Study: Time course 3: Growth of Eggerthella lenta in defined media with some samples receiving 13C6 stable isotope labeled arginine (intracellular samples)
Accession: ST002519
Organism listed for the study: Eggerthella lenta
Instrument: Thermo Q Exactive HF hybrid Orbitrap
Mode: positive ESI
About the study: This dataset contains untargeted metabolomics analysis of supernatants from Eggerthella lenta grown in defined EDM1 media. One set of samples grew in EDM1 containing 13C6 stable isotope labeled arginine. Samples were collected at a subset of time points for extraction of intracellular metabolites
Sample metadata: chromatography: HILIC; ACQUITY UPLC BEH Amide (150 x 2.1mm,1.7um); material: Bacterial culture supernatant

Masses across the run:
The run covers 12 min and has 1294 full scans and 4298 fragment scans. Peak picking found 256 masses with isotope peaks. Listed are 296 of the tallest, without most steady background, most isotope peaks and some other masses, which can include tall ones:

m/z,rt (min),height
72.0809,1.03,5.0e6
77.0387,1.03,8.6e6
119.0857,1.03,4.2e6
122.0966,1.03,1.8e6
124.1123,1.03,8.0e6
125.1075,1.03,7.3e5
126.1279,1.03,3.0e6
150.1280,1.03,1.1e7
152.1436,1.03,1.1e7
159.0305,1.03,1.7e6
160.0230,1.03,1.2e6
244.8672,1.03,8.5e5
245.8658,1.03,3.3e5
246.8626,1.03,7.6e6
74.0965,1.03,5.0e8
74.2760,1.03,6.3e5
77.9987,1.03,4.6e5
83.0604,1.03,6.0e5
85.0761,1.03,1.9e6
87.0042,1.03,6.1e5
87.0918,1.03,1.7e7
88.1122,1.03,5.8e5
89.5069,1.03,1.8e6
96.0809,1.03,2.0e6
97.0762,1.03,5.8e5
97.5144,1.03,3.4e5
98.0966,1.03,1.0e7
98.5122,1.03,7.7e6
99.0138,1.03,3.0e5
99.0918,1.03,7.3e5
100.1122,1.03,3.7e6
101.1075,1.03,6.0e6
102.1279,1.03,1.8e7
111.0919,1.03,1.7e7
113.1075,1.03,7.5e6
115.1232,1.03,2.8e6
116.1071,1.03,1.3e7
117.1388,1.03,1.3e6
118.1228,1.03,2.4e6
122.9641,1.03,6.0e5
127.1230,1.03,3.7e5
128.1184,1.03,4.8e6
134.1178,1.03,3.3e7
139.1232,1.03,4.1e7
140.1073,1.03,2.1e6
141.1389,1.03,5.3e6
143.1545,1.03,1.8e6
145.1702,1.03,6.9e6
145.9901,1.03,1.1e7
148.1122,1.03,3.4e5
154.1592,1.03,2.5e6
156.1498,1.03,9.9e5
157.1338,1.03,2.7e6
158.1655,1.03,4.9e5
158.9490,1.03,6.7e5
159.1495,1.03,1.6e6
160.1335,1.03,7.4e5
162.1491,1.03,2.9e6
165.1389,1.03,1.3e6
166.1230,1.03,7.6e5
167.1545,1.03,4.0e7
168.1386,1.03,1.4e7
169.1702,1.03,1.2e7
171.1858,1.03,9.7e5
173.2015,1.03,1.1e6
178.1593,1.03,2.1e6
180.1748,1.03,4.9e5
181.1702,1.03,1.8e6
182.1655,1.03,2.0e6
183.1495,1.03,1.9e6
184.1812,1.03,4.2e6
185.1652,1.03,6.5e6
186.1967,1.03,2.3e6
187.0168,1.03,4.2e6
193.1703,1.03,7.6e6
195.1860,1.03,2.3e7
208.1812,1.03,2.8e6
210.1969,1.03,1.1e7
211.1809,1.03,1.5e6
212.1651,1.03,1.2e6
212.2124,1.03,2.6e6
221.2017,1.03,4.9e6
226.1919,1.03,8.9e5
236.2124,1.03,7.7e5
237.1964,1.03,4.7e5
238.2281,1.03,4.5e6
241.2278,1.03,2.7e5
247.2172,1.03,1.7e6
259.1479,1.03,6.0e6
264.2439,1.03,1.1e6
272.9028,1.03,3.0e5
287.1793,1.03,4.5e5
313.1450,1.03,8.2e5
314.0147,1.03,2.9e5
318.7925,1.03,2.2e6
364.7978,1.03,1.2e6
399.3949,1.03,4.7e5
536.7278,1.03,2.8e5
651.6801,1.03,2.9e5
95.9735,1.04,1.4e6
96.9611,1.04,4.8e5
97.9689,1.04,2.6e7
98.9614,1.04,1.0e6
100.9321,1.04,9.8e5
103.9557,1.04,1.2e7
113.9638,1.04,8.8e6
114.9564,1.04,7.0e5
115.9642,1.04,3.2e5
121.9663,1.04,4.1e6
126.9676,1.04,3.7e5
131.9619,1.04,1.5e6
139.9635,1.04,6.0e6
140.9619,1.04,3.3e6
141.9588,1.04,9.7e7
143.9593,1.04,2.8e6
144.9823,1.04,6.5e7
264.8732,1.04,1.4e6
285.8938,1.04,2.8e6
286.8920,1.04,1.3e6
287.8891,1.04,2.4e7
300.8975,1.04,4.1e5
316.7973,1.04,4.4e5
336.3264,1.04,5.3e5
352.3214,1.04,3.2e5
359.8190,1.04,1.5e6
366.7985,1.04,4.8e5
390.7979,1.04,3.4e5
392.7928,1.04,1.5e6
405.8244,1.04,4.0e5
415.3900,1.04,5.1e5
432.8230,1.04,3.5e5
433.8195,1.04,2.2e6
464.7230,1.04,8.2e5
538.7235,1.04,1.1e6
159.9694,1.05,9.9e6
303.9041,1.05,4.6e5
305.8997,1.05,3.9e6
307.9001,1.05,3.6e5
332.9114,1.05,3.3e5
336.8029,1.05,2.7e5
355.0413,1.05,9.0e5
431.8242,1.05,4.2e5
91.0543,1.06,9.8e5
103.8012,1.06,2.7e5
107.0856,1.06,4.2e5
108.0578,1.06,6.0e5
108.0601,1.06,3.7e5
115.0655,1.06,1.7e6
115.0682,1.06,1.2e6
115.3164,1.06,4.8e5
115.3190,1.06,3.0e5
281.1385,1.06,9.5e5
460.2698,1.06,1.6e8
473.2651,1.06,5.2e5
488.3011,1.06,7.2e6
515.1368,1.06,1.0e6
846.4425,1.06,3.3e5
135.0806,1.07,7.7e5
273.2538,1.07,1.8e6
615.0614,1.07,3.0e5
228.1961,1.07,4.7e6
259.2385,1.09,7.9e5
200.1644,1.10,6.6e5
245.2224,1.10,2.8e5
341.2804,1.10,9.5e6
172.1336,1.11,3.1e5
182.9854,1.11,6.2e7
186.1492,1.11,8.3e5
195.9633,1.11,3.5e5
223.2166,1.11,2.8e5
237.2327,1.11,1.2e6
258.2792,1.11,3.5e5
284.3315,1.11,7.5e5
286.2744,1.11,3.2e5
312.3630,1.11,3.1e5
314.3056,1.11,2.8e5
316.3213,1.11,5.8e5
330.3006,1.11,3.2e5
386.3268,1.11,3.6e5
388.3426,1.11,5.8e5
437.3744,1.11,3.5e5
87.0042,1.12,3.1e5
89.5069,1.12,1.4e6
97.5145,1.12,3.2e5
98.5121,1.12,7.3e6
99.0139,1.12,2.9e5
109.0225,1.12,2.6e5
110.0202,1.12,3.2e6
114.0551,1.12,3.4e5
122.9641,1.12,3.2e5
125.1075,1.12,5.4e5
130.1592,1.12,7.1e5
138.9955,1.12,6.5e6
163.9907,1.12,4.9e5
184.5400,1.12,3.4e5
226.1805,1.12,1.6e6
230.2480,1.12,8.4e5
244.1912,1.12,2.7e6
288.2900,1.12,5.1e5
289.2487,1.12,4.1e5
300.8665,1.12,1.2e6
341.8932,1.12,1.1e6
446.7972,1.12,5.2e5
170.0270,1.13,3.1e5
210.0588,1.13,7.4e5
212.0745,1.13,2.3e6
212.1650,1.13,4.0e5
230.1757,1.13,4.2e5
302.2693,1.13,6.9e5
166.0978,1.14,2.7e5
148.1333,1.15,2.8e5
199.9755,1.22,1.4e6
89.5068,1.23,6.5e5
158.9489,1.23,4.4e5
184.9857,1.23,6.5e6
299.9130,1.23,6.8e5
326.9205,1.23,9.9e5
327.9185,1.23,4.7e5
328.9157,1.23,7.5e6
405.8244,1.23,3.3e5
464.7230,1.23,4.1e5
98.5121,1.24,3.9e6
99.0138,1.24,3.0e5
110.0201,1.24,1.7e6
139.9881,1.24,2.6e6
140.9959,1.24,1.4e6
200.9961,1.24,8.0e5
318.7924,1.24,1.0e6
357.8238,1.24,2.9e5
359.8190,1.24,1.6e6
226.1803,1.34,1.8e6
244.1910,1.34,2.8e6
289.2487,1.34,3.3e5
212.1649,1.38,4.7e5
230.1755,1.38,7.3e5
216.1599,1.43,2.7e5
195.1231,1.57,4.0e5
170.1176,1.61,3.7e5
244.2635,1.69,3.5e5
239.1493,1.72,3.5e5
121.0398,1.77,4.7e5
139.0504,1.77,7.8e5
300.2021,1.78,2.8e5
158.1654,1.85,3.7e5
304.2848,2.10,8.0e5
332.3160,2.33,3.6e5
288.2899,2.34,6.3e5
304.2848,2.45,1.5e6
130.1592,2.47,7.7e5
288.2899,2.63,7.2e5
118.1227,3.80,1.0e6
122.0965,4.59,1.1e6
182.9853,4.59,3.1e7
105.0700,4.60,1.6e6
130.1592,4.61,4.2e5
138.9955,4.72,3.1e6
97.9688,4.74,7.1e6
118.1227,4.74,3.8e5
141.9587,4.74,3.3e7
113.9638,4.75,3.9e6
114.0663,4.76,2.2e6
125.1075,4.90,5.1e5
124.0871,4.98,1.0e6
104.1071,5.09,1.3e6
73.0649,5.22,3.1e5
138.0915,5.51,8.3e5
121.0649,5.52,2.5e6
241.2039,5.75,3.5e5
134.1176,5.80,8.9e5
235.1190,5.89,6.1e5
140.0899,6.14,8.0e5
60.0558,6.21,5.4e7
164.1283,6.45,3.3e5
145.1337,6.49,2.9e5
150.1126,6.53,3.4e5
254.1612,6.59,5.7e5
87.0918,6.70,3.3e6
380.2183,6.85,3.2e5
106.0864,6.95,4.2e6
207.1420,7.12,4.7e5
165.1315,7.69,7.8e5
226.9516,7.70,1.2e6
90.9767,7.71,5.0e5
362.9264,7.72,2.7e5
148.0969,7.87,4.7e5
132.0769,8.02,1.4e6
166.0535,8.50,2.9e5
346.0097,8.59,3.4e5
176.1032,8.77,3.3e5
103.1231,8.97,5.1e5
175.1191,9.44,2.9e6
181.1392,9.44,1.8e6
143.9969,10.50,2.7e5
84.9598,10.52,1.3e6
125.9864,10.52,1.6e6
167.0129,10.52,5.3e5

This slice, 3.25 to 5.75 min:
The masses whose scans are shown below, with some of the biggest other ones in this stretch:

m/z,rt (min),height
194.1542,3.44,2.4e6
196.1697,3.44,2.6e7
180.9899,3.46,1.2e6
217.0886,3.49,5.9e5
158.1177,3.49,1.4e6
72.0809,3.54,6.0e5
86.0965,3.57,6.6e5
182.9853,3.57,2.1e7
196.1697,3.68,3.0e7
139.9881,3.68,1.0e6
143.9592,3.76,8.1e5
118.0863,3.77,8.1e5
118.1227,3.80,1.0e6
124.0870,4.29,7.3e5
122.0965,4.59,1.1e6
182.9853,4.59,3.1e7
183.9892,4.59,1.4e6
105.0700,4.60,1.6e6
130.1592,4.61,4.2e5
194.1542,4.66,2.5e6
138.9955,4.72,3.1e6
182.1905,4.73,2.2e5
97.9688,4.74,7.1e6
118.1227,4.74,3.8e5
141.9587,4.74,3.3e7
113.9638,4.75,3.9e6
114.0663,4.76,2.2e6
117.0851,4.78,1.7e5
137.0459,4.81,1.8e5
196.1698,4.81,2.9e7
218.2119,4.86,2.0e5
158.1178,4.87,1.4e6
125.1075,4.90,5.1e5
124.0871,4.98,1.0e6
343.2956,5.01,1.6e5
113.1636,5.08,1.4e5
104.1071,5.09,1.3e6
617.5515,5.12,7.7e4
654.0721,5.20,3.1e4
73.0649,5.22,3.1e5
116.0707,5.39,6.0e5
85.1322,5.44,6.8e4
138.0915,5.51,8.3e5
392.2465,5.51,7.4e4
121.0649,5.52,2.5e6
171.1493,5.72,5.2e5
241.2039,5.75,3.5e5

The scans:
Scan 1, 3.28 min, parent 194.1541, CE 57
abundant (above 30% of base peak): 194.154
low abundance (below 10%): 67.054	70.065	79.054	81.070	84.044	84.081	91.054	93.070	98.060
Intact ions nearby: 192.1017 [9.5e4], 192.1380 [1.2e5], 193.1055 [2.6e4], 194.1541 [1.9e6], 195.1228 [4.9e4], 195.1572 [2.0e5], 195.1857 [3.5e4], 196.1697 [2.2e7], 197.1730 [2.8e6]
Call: C12H20NO+; most likely C12H19NO as [M+H]+. No structure assigned. (p = 0.86).
Peaks:
194.154 = C12H20NO+ (precursor)
98.060 = C5H8NO+ (C7H12 lost)
93.070 = C7H9+ (C5H11NO lost)
91.054 = C7H7+ (C5H13NO lost)
84.081 = C5H10N+ (C7H10O lost)
84.044 = C4H6NO+ (C8H14 lost)
81.070 = C6H9+ (C6H11NO lost)
79.054 = C6H7+ (C6H13NO lost)
70.065 = C4H8N+ (C8H12O lost)
67.054 = C5H7+ (C7H13NO lost)
Possible structures for C12H19NO [M+H]+ (probability):
1-azatricyclo[7.3.1.05,13]tridecan-2-one, O=C1CCC2CCCC3CCCN1C32, p=15%
4-methyl-9-azatricyclo[7.3.0.03,5]dodecan-8-one, CC1C2CCC(=O)N3CCCC3CC12, p=6%
C=CCC1CCCC(=O)N2CCCC12, p=5%
other, p=74%

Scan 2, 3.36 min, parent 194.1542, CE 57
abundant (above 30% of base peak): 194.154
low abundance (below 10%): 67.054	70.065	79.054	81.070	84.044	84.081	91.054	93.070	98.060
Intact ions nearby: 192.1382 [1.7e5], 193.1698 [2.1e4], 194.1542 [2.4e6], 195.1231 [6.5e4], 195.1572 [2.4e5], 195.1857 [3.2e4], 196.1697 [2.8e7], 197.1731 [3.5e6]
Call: C12H20NO+; most likely C12H19NO as [M+H]+. No structure assigned. (p = 0.86).
Peaks:
194.154 = C12H20NO+ (precursor)
98.060 = C5H8NO+ (C7H12 lost)
93.070 = C7H9+ (C5H11NO lost)
91.054 = C7H7+ (C5H13NO lost)
84.081 = C5H10N+ (C7H10O lost)
84.044 = C4H6NO+ (C8H14 lost)
81.070 = C6H9+ (C6H11NO lost)
79.054 = C6H7+ (C6H13NO lost)
70.065 = C4H8N+ (C8H12O lost)
67.054 = C5H7+ (C7H13NO lost)
Possible structures for C12H19NO [M+H]+ (probability):
1-azatricyclo[7.3.1.05,13]tridecan-2-one, O=C1CCC2CCCC3CCCN1C32, p=15%
4-methyl-9-azatricyclo[7.3.0.03,5]dodecan-8-one, CC1C2CCC(=O)N3CCCC3CC12, p=6%
C=CCC1CCCC(=O)N2CCCC12, p=5%
other, p=74%

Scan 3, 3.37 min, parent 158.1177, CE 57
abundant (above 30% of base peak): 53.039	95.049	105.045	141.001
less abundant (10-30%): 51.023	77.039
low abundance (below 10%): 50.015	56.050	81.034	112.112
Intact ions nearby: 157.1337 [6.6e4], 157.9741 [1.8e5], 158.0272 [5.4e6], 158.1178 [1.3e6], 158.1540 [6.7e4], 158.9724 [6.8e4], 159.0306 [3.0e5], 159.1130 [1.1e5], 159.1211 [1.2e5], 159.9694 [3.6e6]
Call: The ion is C8H16NO2+. (p = 0.98).
Peaks:
112.112 = C7H14N+ (CH2O2 lost)
95.049 = C6H7O+
81.034 = C5H5O+
77.039 = C6H5+
56.050 = C3H6N+ (C5H10O2 lost)
53.039 = C4H5+ (C4H11NO2 lost)
51.023 = C4H3+

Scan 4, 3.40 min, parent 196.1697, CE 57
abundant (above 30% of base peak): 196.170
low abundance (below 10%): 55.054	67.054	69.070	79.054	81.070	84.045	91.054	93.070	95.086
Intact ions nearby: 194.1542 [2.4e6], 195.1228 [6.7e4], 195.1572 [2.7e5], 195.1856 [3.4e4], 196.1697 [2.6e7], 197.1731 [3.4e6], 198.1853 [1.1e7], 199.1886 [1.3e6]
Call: C12H22NO+; most likely C12H21NO as [M+H]+. No structure assigned. (p = 0.75).
Peaks:
196.170 = C12H22NO+ (precursor)
95.086 = C7H11+ (C5H11NO lost)
93.070 = C7H9+ (C5H13NO lost)
91.054 = C7H7+
84.045 = C4H6NO+ (C8H16 lost)
81.070 = C6H9+ (C6H13NO lost)
79.054 = C6H7+ (C6H15NO lost)
69.070 = C5H9+ (C7H13NO lost)
67.054 = C5H7+ (C7H15NO lost)
55.054 = C4H7+ (C8H15NO lost)
Possible structures for C12H21NO [M+H]+ (probability):
5-[(E)-oct-1-enyl]pyrrolidin-2-one, CCCCCCC=CC1CCC(=O)N1, p=17%
other, p=83%

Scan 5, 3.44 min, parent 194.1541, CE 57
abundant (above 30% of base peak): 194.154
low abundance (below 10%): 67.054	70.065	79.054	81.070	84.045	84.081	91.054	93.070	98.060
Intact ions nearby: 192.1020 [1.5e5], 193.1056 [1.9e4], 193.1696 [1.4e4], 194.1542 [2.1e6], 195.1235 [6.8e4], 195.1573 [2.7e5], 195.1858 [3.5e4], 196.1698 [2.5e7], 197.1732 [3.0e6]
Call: C12H20NO+; most likely C12H19NO as [M+H]+. No structure assigned. (p = 0.86).
Peaks:
194.154 = C12H20NO+ (precursor)
98.060 = C5H8NO+ (C7H12 lost)
93.070 = C7H9+ (C5H11NO lost)
91.054 = C7H7+ (C5H13NO lost)
84.081 = C5H10N+ (C7H10O lost)
84.045 = C4H6NO+ (C8H14 lost)
81.070 = C6H9+ (C6H11NO lost)
79.054 = C6H7+ (C6H13NO lost)
70.065 = C4H8N+ (C8H12O lost)
67.054 = C5H7+ (C7H13NO lost)
Possible structures for C12H19NO [M+H]+ (probability):
1-azatricyclo[7.3.1.05,13]tridecan-2-one, O=C1CCC2CCCC3CCCN1C32, p=15%
4-methyl-9-azatricyclo[7.3.0.03,5]dodecan-8-one, CC1C2CCC(=O)N3CCCC3CC12, p=6%
C=CCC1CCCC(=O)N2CCCC12, p=5%
other, p=74%

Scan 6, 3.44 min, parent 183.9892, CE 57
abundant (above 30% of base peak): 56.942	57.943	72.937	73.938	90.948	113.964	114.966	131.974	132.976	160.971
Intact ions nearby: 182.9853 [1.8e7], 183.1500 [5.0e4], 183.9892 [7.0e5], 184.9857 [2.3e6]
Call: Likely inorganic or metal-containing ion. (p = 0.80)

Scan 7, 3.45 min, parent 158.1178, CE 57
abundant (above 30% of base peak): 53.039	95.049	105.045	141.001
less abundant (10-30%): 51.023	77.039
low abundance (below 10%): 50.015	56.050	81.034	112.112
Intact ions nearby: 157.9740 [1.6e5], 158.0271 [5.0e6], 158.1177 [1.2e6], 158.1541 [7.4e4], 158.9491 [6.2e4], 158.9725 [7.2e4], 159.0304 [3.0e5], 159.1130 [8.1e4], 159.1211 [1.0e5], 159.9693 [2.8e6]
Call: The ion is C8H16NO2+. (p = 0.98).
Peaks:
112.112 = C7H14N+ (CH2O2 lost)
95.049 = C6H7O+
81.034 = C5H5O+
77.039 = C6H5+
56.050 = C3H6N+ (C5H10O2 lost)
53.039 = C4H5+ (C4H11NO2 lost)
51.023 = C4H3+

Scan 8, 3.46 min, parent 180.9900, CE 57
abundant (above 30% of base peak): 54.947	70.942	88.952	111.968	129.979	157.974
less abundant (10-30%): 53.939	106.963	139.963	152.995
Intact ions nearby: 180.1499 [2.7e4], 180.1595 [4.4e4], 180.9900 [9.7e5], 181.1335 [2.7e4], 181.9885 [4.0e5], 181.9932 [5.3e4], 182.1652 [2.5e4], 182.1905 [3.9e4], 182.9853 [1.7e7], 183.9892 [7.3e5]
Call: Likely inorganic or metal-containing ion. (p = 0.80)

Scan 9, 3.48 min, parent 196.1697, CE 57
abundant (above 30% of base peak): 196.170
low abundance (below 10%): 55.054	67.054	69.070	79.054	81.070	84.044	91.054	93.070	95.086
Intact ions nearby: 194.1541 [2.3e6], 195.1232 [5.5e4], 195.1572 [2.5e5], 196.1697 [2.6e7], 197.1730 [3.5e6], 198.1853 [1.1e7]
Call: C12H22NO+; most likely C12H21NO as [M+H]+. No structure assigned. (p = 0.75).
Peaks:
196.170 = C12H22NO+ (precursor)
95.086 = C7H11+ (C5H11NO lost)
93.070 = C7H9+ (C5H13NO lost)
91.054 = C7H7+
84.044 = C4H6NO+ (C8H16 lost)
81.070 = C6H9+ (C6H13NO lost)
79.054 = C6H7+ (C6H15NO lost)
69.070 = C5H9+ (C7H13NO lost)
67.054 = C5H7+ (C7H15NO lost)
55.054 = C4H7+ (C8H15NO lost)
Possible structures for C12H21NO [M+H]+ (probability):
5-[(E)-oct-1-enyl]pyrrolidin-2-one, CCCCCCC=CC1CCC(=O)N1, p=17%
other, p=83%

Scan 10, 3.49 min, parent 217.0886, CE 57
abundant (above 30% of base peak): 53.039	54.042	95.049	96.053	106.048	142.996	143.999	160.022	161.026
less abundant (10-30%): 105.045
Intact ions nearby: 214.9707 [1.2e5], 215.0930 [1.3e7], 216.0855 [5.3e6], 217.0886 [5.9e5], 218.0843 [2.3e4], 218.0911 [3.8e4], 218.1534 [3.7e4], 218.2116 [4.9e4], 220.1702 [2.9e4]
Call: Reads as magnesium adduct ion (MgC4H16N3O4Na+). (p = 0.55)

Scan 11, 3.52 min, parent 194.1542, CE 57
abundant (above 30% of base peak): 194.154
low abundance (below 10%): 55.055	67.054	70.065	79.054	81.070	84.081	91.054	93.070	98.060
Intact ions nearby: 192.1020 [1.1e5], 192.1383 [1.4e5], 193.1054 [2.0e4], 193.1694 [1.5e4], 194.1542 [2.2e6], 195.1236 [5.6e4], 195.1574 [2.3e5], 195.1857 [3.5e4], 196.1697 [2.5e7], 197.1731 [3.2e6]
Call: C12H20NO+; most likely C12H19NO as [M+H]+. No structure assigned. (p = 0.86).
Peaks:
194.154 = C12H20NO+ (precursor)
98.060 = C5H8NO+ (C7H12 lost)
93.070 = C7H9+ (C5H11NO lost)
91.054 = C7H7+ (C5H13NO lost)
84.081 = C5H10N+ (C7H10O lost)
81.070 = C6H9+ (C6H11NO lost)
79.054 = C6H7+ (C6H13NO lost)
70.065 = C4H8N+ (C8H12O lost)
67.054 = C5H7+ (C7H13NO lost)
55.055 = C4H7+ (C8H13NO lost)
Possible structures for C12H19NO [M+H]+ (probability):
1-azatricyclo[7.3.1.05,13]tridecan-2-one, O=C1CCC2CCCC3CCCN1C32, p=15%
4-methyl-9-azatricyclo[7.3.0.03,5]dodecan-8-one, CC1C2CCC(=O)N3CCCC3CC12, p=6%
C=CCC1CCCC(=O)N2CCCC12, p=5%
other, p=74%

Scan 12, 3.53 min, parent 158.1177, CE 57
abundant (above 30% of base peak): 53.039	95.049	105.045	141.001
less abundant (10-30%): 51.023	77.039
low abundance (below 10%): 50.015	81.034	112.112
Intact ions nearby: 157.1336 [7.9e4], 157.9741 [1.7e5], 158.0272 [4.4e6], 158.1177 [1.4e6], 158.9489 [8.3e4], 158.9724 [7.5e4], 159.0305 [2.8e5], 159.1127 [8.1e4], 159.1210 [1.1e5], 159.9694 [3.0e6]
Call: The ion is C8H16NO2+. (p = 0.98).
Peaks:
112.112 = C7H14N+ (CH2O2 lost)
95.049 = C6H7O+
81.034 = C5H5O+
77.039 = C6H5+
53.039 = C4H5+ (C4H11NO2 lost)
51.023 = C4H3+

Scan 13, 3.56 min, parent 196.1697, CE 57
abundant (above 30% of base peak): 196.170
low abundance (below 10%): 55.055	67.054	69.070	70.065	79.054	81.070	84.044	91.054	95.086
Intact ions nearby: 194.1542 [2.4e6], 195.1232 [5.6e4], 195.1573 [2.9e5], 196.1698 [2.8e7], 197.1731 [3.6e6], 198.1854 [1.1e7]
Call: C12H22NO+; most likely C12H21NO as [M+H]+. No structure assigned. (p = 0.74).
Peaks:
196.170 = C12H22NO+ (precursor)
95.086 = C7H11+ (C5H11NO lost)
91.054 = C7H7+
84.044 = C4H6NO+ (C8H16 lost)
81.070 = C6H9+ (C6H13NO lost)
79.054 = C6H7+ (C6H15NO lost)
70.065 = C4H8N+ (C8H14O lost)
69.070 = C5H9+ (C7H13NO lost)
67.054 = C5H7+ (C7H15NO lost)
55.055 = C4H7+ (C8H15NO lost)
Possible structures for C12H21NO [M+H]+ (probability):
5-[(E)-oct-1-enyl]pyrrolidin-2-one, CCCCCCC=CC1CCC(=O)N1, p=16%
other, p=84%

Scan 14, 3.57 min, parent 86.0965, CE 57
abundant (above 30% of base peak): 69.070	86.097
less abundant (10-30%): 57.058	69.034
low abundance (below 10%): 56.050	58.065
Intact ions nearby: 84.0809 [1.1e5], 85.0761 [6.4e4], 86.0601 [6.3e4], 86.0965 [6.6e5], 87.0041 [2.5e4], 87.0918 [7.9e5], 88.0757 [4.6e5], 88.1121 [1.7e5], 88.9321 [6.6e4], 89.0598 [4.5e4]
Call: C5H12N+; most likely C5H11N as [M+H]+. No structure assigned. (p = 0.80).
Peaks:
86.097 = C5H12N+ (precursor)
69.070 = C5H9+ (NH3 lost)
58.065 = C3H8N+ (C2H4 lost)
56.050 = C3H6N+ (C2H6 lost)

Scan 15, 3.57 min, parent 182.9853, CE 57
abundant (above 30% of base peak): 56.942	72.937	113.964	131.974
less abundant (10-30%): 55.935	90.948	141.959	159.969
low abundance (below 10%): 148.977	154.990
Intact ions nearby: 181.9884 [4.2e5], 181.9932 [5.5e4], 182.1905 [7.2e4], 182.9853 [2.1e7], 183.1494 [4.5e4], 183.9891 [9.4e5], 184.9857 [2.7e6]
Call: Likely inorganic or metal-containing ion. (p = 0.80)

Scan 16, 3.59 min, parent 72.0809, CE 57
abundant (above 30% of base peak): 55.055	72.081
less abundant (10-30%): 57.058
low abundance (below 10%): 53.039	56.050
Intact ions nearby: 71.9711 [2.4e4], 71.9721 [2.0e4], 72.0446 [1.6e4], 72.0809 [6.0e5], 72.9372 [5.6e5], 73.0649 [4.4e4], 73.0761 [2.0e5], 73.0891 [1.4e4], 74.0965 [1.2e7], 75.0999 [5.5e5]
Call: C4H10N+; most likely C4H9N as [M+H]+. No structure assigned. (p = 0.92).
Peaks:
72.081 = C4H10N+ (precursor)
56.050 = C3H6N+ (CH4 lost)
55.055 = C4H7+ (NH3 lost)
Possible structures (probability):
Pyrrolidine, C1CCNC1 as [M+H]+, p=25%
1-amino-2-methylpropan-2-ol, CC(C)(O)CN as [M+H-H2O]+, p=5%
other, p=70%

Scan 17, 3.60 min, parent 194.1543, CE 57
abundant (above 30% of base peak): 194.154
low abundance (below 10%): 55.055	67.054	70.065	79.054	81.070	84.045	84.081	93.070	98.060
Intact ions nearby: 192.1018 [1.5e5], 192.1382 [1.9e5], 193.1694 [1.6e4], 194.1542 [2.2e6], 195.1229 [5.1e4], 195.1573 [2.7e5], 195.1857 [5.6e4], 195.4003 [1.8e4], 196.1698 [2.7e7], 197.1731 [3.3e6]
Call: C12H20NO+; most likely C12H19NO as [M+H]+. No structure assigned. (p = 0.86).
Peaks:
194.154 = C12H20NO+ (precursor)
98.060 = C5H8NO+ (C7H12 lost)
93.070 = C7H9+ (C5H11NO lost)
84.081 = C5H10N+ (C7H10O lost)
84.045 = C4H6NO+ (C8H14 lost)
81.070 = C6H9+ (C6H11NO lost)
79.054 = C6H7+ (C6H13NO lost)
70.065 = C4H8N+ (C8H12O lost)
67.054 = C5H7+ (C7H13NO lost)
55.055 = C4H7+ (C8H13NO lost)
Possible structures for C12H19NO [M+H]+ (probability):
1-azatricyclo[7.3.1.05,13]tridecan-2-one, O=C1CCC2CCCC3CCCN1C32, p=15%
4-methyl-9-azatricyclo[7.3.0.03,5]dodecan-8-one, CC1C2CCC(=O)N3CCCC3CC12, p=6%
C=CCC1CCCC(=O)N2CCCC12, p=5%
other, p=74%

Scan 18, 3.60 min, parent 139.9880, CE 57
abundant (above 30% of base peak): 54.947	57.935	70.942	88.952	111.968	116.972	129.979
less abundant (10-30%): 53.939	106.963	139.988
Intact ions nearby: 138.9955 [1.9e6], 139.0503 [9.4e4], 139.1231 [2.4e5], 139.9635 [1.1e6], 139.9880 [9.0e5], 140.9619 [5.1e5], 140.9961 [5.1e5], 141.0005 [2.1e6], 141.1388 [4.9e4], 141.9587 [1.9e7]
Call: Likely inorganic or metal-containing ion. (p = 0.80) The spectrum may be mixed.

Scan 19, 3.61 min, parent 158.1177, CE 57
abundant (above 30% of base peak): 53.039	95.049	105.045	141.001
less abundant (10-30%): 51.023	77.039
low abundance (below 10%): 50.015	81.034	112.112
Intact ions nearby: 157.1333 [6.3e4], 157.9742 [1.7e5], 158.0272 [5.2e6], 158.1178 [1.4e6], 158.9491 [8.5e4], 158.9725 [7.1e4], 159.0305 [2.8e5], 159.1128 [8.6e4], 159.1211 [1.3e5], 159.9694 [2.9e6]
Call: The ion is C8H16NO2+. (p = 0.98).
Peaks:
112.112 = C7H14N+ (CH2O2 lost)
95.049 = C6H7O+
81.034 = C5H5O+
77.039 = C6H5+
53.039 = C4H5+ (C4H11NO2 lost)
51.023 = C4H3+

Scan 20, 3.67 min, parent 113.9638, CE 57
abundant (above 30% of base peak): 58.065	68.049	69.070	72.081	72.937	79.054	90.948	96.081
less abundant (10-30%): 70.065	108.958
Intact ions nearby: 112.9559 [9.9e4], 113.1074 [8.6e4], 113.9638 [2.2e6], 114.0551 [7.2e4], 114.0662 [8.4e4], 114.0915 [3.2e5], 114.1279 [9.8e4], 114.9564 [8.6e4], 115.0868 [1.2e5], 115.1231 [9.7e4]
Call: Reads as iron adduct ion (FeC2H4NO+). (p = 0.97)

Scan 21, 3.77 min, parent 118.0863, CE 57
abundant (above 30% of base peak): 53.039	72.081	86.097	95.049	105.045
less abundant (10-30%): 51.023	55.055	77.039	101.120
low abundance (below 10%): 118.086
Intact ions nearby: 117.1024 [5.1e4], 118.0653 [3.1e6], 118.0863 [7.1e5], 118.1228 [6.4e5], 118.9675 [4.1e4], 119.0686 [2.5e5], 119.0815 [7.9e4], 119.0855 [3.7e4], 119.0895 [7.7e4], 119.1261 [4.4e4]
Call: The ion is C5H12NO2+. The spectrum may be mixed.

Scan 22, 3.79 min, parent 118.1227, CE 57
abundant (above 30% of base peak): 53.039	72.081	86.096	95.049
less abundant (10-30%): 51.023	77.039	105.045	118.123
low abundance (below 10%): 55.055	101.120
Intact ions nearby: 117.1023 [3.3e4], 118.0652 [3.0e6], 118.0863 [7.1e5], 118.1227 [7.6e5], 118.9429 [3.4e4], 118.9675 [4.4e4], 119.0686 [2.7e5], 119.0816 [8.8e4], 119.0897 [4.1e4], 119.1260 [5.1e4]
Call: The ion is C6H16NO+. (p = 0.99).
Peaks:
118.123 = C6H16NO+ (precursor)
86.096 = C5H12N+ (CH4O lost)
72.081 = C4H10N+ (C2H6O lost)
55.055 = C4H7+
53.039 = C4H5+
Possible structures for C6H15NO [M+H]+ (probability):
N,N-diethylethanamine oxide, CC[N+]([O-])(CC)CC, p=21%
other, p=79%

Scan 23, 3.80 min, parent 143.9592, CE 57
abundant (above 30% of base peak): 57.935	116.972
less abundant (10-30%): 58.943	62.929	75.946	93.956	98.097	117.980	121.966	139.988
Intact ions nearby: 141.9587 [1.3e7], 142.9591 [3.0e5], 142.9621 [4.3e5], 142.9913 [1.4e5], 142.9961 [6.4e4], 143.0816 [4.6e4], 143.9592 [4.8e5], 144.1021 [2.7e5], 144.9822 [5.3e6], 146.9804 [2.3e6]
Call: Likely inorganic or metal-containing ion. (p = 0.80)

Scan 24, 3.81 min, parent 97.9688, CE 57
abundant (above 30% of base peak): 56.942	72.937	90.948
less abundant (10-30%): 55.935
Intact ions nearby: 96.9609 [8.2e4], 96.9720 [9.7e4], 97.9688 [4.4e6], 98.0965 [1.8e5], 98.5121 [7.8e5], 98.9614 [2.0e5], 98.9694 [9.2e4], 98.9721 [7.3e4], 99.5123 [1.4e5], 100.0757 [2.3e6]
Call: Likely inorganic or metal-containing ion. (p = 0.80)

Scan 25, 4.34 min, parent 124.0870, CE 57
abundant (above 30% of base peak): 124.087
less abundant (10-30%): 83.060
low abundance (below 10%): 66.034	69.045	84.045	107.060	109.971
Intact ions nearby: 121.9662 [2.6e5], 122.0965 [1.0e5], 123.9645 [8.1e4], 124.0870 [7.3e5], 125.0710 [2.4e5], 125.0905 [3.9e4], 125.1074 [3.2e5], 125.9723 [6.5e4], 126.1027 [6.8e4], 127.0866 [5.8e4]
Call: The ion is C6H10N3+. (p = 0.99).
Peaks:
124.087 = C6H10N3+ (precursor)
107.060 = C6H7N2+ (NH3 lost)
83.060 = C4H7N2+ (C2H3N lost)
69.045 = C3H5N2+ (C3H5N lost)
66.034 = C4H4N+ (C2H6N2 lost)

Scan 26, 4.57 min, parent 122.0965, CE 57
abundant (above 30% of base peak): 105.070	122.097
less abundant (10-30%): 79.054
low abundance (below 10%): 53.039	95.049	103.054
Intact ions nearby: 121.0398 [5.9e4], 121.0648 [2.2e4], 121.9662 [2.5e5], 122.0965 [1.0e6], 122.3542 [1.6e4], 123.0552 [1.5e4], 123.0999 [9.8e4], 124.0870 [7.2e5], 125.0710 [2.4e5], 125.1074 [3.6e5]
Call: The ion is C8H12N+. (p = 1.00). Likely class: Benzene and substituted derivatives.
Peaks:
122.097 = C8H12N+ (precursor)
105.070 = C8H9+ (NH3 lost)
79.054 = C6H7+ (C2H5N lost)
53.039 = C4H5+ (C4H7N lost)

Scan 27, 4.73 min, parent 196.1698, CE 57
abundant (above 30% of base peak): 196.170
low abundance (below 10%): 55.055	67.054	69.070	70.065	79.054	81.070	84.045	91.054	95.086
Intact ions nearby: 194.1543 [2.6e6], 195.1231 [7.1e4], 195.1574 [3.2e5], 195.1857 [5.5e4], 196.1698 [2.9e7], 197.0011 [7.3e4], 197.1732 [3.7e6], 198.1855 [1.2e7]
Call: C12H22NO+; most likely C12H21NO as [M+H]+. No structure assigned. (p = 0.75).
Peaks:
196.170 = C12H22NO+ (precursor)
95.086 = C7H11+ (C5H11NO lost)
91.054 = C7H7+
84.045 = C4H6NO+ (C8H16 lost)
81.070 = C6H9+ (C6H13NO lost)
79.054 = C6H7+ (C6H15NO lost)
70.065 = C4H8N+ (C8H14O lost)
69.070 = C5H9+ (C7H13NO lost)
67.054 = C5H7+ (C7H15NO lost)
55.055 = C4H7+ (C8H15NO lost)
Possible structures for C12H21NO [M+H]+ (probability):
5-[(E)-oct-1-enyl]pyrrolidin-2-one, CCCCCCC=CC1CCC(=O)N1, p=17%
other, p=83%

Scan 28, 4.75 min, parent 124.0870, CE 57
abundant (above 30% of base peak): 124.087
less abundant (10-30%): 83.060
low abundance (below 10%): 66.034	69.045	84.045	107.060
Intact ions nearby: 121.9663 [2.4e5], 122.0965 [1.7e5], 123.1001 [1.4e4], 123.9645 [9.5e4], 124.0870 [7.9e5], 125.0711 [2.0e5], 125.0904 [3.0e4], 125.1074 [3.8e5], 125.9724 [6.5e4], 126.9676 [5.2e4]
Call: The ion is C6H10N3+. (p = 1.00).
Peaks:
124.087 = C6H10N3+ (precursor)
107.060 = C6H7N2+ (NH3 lost)
83.060 = C4H7N2+ (C2H3N lost)
69.045 = C3H5N2+ (C3H5N lost)
66.034 = C4H4N+ (C2H6N2 lost)

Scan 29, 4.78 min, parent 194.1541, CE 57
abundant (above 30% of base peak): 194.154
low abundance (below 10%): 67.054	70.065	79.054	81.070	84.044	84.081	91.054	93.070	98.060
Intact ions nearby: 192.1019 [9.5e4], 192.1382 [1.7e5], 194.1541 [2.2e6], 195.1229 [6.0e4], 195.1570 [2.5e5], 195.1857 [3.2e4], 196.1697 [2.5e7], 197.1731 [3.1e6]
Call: C12H20NO+; most likely C12H19NO as [M+H]+. No structure assigned. (p = 0.86).
Peaks:
194.154 = C12H20NO+ (precursor)
98.060 = C5H8NO+ (C7H12 lost)
93.070 = C7H9+ (C5H11NO lost)
91.054 = C7H7+ (C5H13NO lost)
84.081 = C5H10N+ (C7H10O lost)
84.044 = C4H6NO+ (C8H14 lost)
81.070 = C6H9+ (C6H11NO lost)
79.054 = C6H7+ (C6H13NO lost)
70.065 = C4H8N+ (C8H12O lost)
67.054 = C5H7+ (C7H13NO lost)
Possible structures for C12H19NO [M+H]+ (probability):
1-azatricyclo[7.3.1.05,13]tridecan-2-one, O=C1CCC2CCCC3CCCN1C32, p=15%
4-methyl-9-azatricyclo[7.3.0.03,5]dodecan-8-one, CC1C2CCC(=O)N3CCCC3CC12, p=6%
C=CCC1CCCC(=O)N2CCCC12, p=5%
other, p=74%

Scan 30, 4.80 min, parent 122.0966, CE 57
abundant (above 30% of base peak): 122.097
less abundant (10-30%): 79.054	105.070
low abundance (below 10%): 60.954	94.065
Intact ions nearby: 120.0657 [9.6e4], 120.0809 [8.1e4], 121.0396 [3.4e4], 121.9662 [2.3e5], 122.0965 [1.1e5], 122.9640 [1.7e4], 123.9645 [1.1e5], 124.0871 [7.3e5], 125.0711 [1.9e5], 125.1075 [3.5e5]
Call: C8H12N+; most likely C8H11N as [M+H]+. No structure assigned. (p = 0.94).
Peaks:
122.097 = C8H12N+ (precursor)
105.070 = C8H9+ (NH3 lost)
94.065 = C6H8N+ (C2H4 lost)
79.054 = C6H7+ (C2H5N lost)
Possible structures for C8H11N [M+H]+ (probability):
Phenethylamine, NCCc1ccccc1, p=34%
2-Ethylaniline, CCc1ccccc1N, p=3%
other, p=63%

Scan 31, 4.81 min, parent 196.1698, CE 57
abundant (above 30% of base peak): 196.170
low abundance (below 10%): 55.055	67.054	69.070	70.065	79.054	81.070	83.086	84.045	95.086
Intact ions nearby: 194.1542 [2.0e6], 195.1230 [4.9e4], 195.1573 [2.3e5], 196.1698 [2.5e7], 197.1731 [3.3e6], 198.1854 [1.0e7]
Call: C12H22NO+; most likely C12H21NO as [M+H]+. No structure assigned. (p = 0.75).
Peaks:
196.170 = C12H22NO+ (precursor)
95.086 = C7H11+ (C5H11NO lost)
84.045 = C4H6NO+ (C8H16 lost)
83.086 = C6H11+ (C6H11NO lost)
81.070 = C6H9+ (C6H13NO lost)
79.054 = C6H7+ (C6H15NO lost)
70.065 = C4H8N+ (C8H14O lost)
69.070 = C5H9+ (C7H13NO lost)
67.054 = C5H7+ (C7H15NO lost)
55.055 = C4H7+ (C8H15NO lost)
Possible structures for C12H21NO [M+H]+ (probability):
5-[(E)-oct-1-enyl]pyrrolidin-2-one, CCCCCCC=CC1CCC(=O)N1, p=16%
other, p=84%

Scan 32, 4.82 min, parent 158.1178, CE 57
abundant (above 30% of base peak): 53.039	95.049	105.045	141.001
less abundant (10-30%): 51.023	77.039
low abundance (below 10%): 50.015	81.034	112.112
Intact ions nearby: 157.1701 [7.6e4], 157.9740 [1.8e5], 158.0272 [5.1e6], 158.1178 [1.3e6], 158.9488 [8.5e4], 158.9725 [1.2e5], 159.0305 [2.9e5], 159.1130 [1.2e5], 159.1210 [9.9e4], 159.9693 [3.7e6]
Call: The ion is C8H16NO2+. (p = 0.98).
Peaks:
112.112 = C7H14N+ (CH2O2 lost)
95.049 = C6H7O+
81.034 = C5H5O+
77.039 = C6H5+
53.039 = C4H5+ (C4H11NO2 lost)
51.023 = C4H3+

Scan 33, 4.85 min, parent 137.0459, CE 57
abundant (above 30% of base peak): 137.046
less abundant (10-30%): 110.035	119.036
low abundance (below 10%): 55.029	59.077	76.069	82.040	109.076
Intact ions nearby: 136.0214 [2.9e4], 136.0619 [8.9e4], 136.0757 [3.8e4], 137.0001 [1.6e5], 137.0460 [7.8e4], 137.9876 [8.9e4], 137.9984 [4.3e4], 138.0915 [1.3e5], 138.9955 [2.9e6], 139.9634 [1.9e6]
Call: C5H5N4O+; most likely C5H4N4O as [M+H]+. No structure assigned. (p = 0.98).
Peaks:
137.046 = C5H5N4O+ (precursor)
119.036 = C5H3N4+ (H2O lost)
110.035 = C4H4N3O+ (HCN lost)
82.040 = C3H4N3+ (C2HNO lost)
55.029 = C2H3N2+ (C3H2N2O lost)
Possible structures for C5H4N4O [M+H]+ (probability):
Allopurinol, Oc1ncnc2n[nH]cc12, p=34%
Hypoxanthine, Oc1ncnc2nc[nH]c12, p=9%
8H-purin-2-ol, Oc1ncc2c(n1)=NCN=2, p=8%
other, p=49%

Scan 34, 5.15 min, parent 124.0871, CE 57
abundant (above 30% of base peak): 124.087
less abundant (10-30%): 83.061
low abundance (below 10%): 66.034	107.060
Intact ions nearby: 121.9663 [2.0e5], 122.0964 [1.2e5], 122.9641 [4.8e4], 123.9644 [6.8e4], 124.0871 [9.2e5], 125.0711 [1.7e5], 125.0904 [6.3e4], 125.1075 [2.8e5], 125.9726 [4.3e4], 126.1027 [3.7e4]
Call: The ion is C6H10N3+. (p = 1.00).
Peaks:
124.087 = C6H10N3+ (precursor)
107.060 = C6H7N2+ (NH3 lost)
83.061 = C4H7N2+ (C2H3N lost)
66.034 = C4H4N+ (C2H6N2 lost)

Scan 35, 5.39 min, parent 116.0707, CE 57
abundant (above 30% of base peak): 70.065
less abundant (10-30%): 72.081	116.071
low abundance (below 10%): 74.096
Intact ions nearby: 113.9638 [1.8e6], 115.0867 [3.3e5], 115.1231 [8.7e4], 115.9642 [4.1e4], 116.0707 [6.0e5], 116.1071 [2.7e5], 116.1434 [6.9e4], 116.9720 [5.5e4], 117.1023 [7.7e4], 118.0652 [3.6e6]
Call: Proline, O=C(O)C1CCCN1; C5H9NO2, [M+H]+. No standard was run. (p = 0.96). Likely class: Carboxylic acids and derivatives.
Peaks:
116.071 = C5H10NO2+ (precursor)
72.081 = C4H10N+ (CO2 lost)
70.065 = C4H8N+ pyrrolinium (proline/pyrrolidine immonium)
Possible structures for C5H9NO2 [M+H]+ (probability):
Proline, O=C(O)C1CCCN1, p=96%
other, p=4%

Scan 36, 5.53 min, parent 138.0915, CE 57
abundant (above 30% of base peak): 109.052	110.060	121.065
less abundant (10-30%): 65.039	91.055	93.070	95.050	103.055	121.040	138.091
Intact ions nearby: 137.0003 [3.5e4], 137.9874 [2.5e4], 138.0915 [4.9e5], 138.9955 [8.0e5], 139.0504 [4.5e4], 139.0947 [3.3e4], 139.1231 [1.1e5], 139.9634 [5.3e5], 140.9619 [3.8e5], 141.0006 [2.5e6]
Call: The ion is C8H12NO+. (p = 1.00).
Peaks:
138.091 = C8H12NO+ (precursor)
121.065 = C8H9O+ (NH3 lost)
110.060 = C6H8NO+ (C2H4 lost)
109.052 = C6H7NO+•
103.055 = C8H7+ (H2O + NH3 lost)
95.050 = C6H7O+ (C2H5N lost)
93.070 = C7H9+ (CH3NO lost)
91.055 = C7H7+ (CH5NO lost)
65.039 = C5H5+ (C3H7NO lost)

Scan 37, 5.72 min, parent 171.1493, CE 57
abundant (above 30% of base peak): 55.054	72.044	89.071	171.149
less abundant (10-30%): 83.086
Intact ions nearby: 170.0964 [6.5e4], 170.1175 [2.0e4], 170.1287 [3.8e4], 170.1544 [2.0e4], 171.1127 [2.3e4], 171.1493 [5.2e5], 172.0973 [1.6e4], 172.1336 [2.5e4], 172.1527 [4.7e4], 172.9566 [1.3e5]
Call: C9H19N2O+; most likely C9H18N2O as [M+H]+. No structure assigned. (p = 0.90).
Peaks:
171.149 = C9H19N2O+ (precursor)
89.071 = C3H9N2O+ (C6H10 lost)
83.086 = C6H11+ (C3H8N2O lost)
72.044 = C3H6NO+ (C6H13N lost)
55.054 = C4H7+ (C5H12N2O lost)
Possible structures for C9H18N2O [M+H]+ (probability):
3-Cyclohexyl-1,1-dimethylurea, CN(C)C(=O)NC1CCCCC1, p=28%
other, p=72%

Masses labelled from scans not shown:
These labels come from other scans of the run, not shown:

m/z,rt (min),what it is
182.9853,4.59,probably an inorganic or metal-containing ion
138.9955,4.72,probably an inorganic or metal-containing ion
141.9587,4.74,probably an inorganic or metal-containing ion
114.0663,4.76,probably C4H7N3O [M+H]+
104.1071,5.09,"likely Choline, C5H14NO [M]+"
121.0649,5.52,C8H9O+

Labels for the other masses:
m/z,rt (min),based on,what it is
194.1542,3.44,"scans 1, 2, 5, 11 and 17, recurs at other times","probably C12H19NO [M+H]+ (perhaps background, or a peak's tail)"
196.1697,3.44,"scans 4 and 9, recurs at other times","probably C12H21NO [M+H]+ (perhaps background, or a peak's tail)"
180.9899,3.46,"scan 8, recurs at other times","probably an inorganic or metal-containing ion (perhaps background, or a peak's tail)"
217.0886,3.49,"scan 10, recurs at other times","probably a magnesium adduct ion (perhaps background, or a peak's tail)"
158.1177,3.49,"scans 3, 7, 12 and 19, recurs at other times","C8H16NO2+ (perhaps background, or a peak's tail)"
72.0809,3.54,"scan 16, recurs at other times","probably C4H9N [M+H]+ (perhaps background, or a peak's tail)"
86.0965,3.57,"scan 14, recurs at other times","probably C5H11N [M+H]+ (perhaps background, or a peak's tail)"
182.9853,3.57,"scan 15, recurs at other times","probably an inorganic or metal-containing ion (perhaps background, or a peak's tail)"
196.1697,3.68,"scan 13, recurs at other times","probably C12H21NO [M+H]+ (perhaps background, or a peak's tail)"
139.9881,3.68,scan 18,probably an inorganic or metal-containing ion
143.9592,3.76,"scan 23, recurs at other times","probably an inorganic or metal-containing ion (perhaps background, or a peak's tail)"
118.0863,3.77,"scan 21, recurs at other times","probably C5H12NO2+ (the spectrum may be mixed) (perhaps background, or a peak's tail)"
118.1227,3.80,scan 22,C6H16NO+
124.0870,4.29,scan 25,C6H10N3+
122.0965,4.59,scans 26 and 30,probably C8H11N [M+H]+
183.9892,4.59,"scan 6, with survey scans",probably an isotope peak of 182.9853
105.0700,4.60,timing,probably [M+H-NH3]+ of the molecule that gives 122.0965 (C8H11N)
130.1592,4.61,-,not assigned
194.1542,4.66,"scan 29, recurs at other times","probably C12H19NO [M+H]+ (perhaps background, or a peak's tail)"
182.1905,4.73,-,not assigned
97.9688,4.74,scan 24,probably an inorganic or metal-containing ion
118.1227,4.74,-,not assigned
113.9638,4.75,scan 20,probably an iron adduct ion
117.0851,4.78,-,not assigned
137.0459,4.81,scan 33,probably C5H4N4O [M+H]+
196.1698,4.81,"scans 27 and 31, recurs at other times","probably C12H21NO [M+H]+ (perhaps background, or a peak's tail)"
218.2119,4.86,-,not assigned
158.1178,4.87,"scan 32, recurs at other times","C8H16NO2+ (perhaps background, or a peak's tail)"
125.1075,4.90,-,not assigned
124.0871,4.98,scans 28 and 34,C6H10N3+
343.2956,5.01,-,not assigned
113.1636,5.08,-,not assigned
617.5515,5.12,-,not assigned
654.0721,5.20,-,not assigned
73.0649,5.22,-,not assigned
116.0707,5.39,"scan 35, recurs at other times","Proline, C5H9NO2 [M+H]+ (perhaps background, or a peak's tail)"
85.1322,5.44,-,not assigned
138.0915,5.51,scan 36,C8H12NO+
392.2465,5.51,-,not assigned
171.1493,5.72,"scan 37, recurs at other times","probably C9H18N2O [M+H]+ (perhaps background, or a peak's tail)"
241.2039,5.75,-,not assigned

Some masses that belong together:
- At 4.59 min, 2 masses probably come from one molecule, C8H11N: 122.0965 [M+H]+ and 105.0700 [M+H-NH3]+.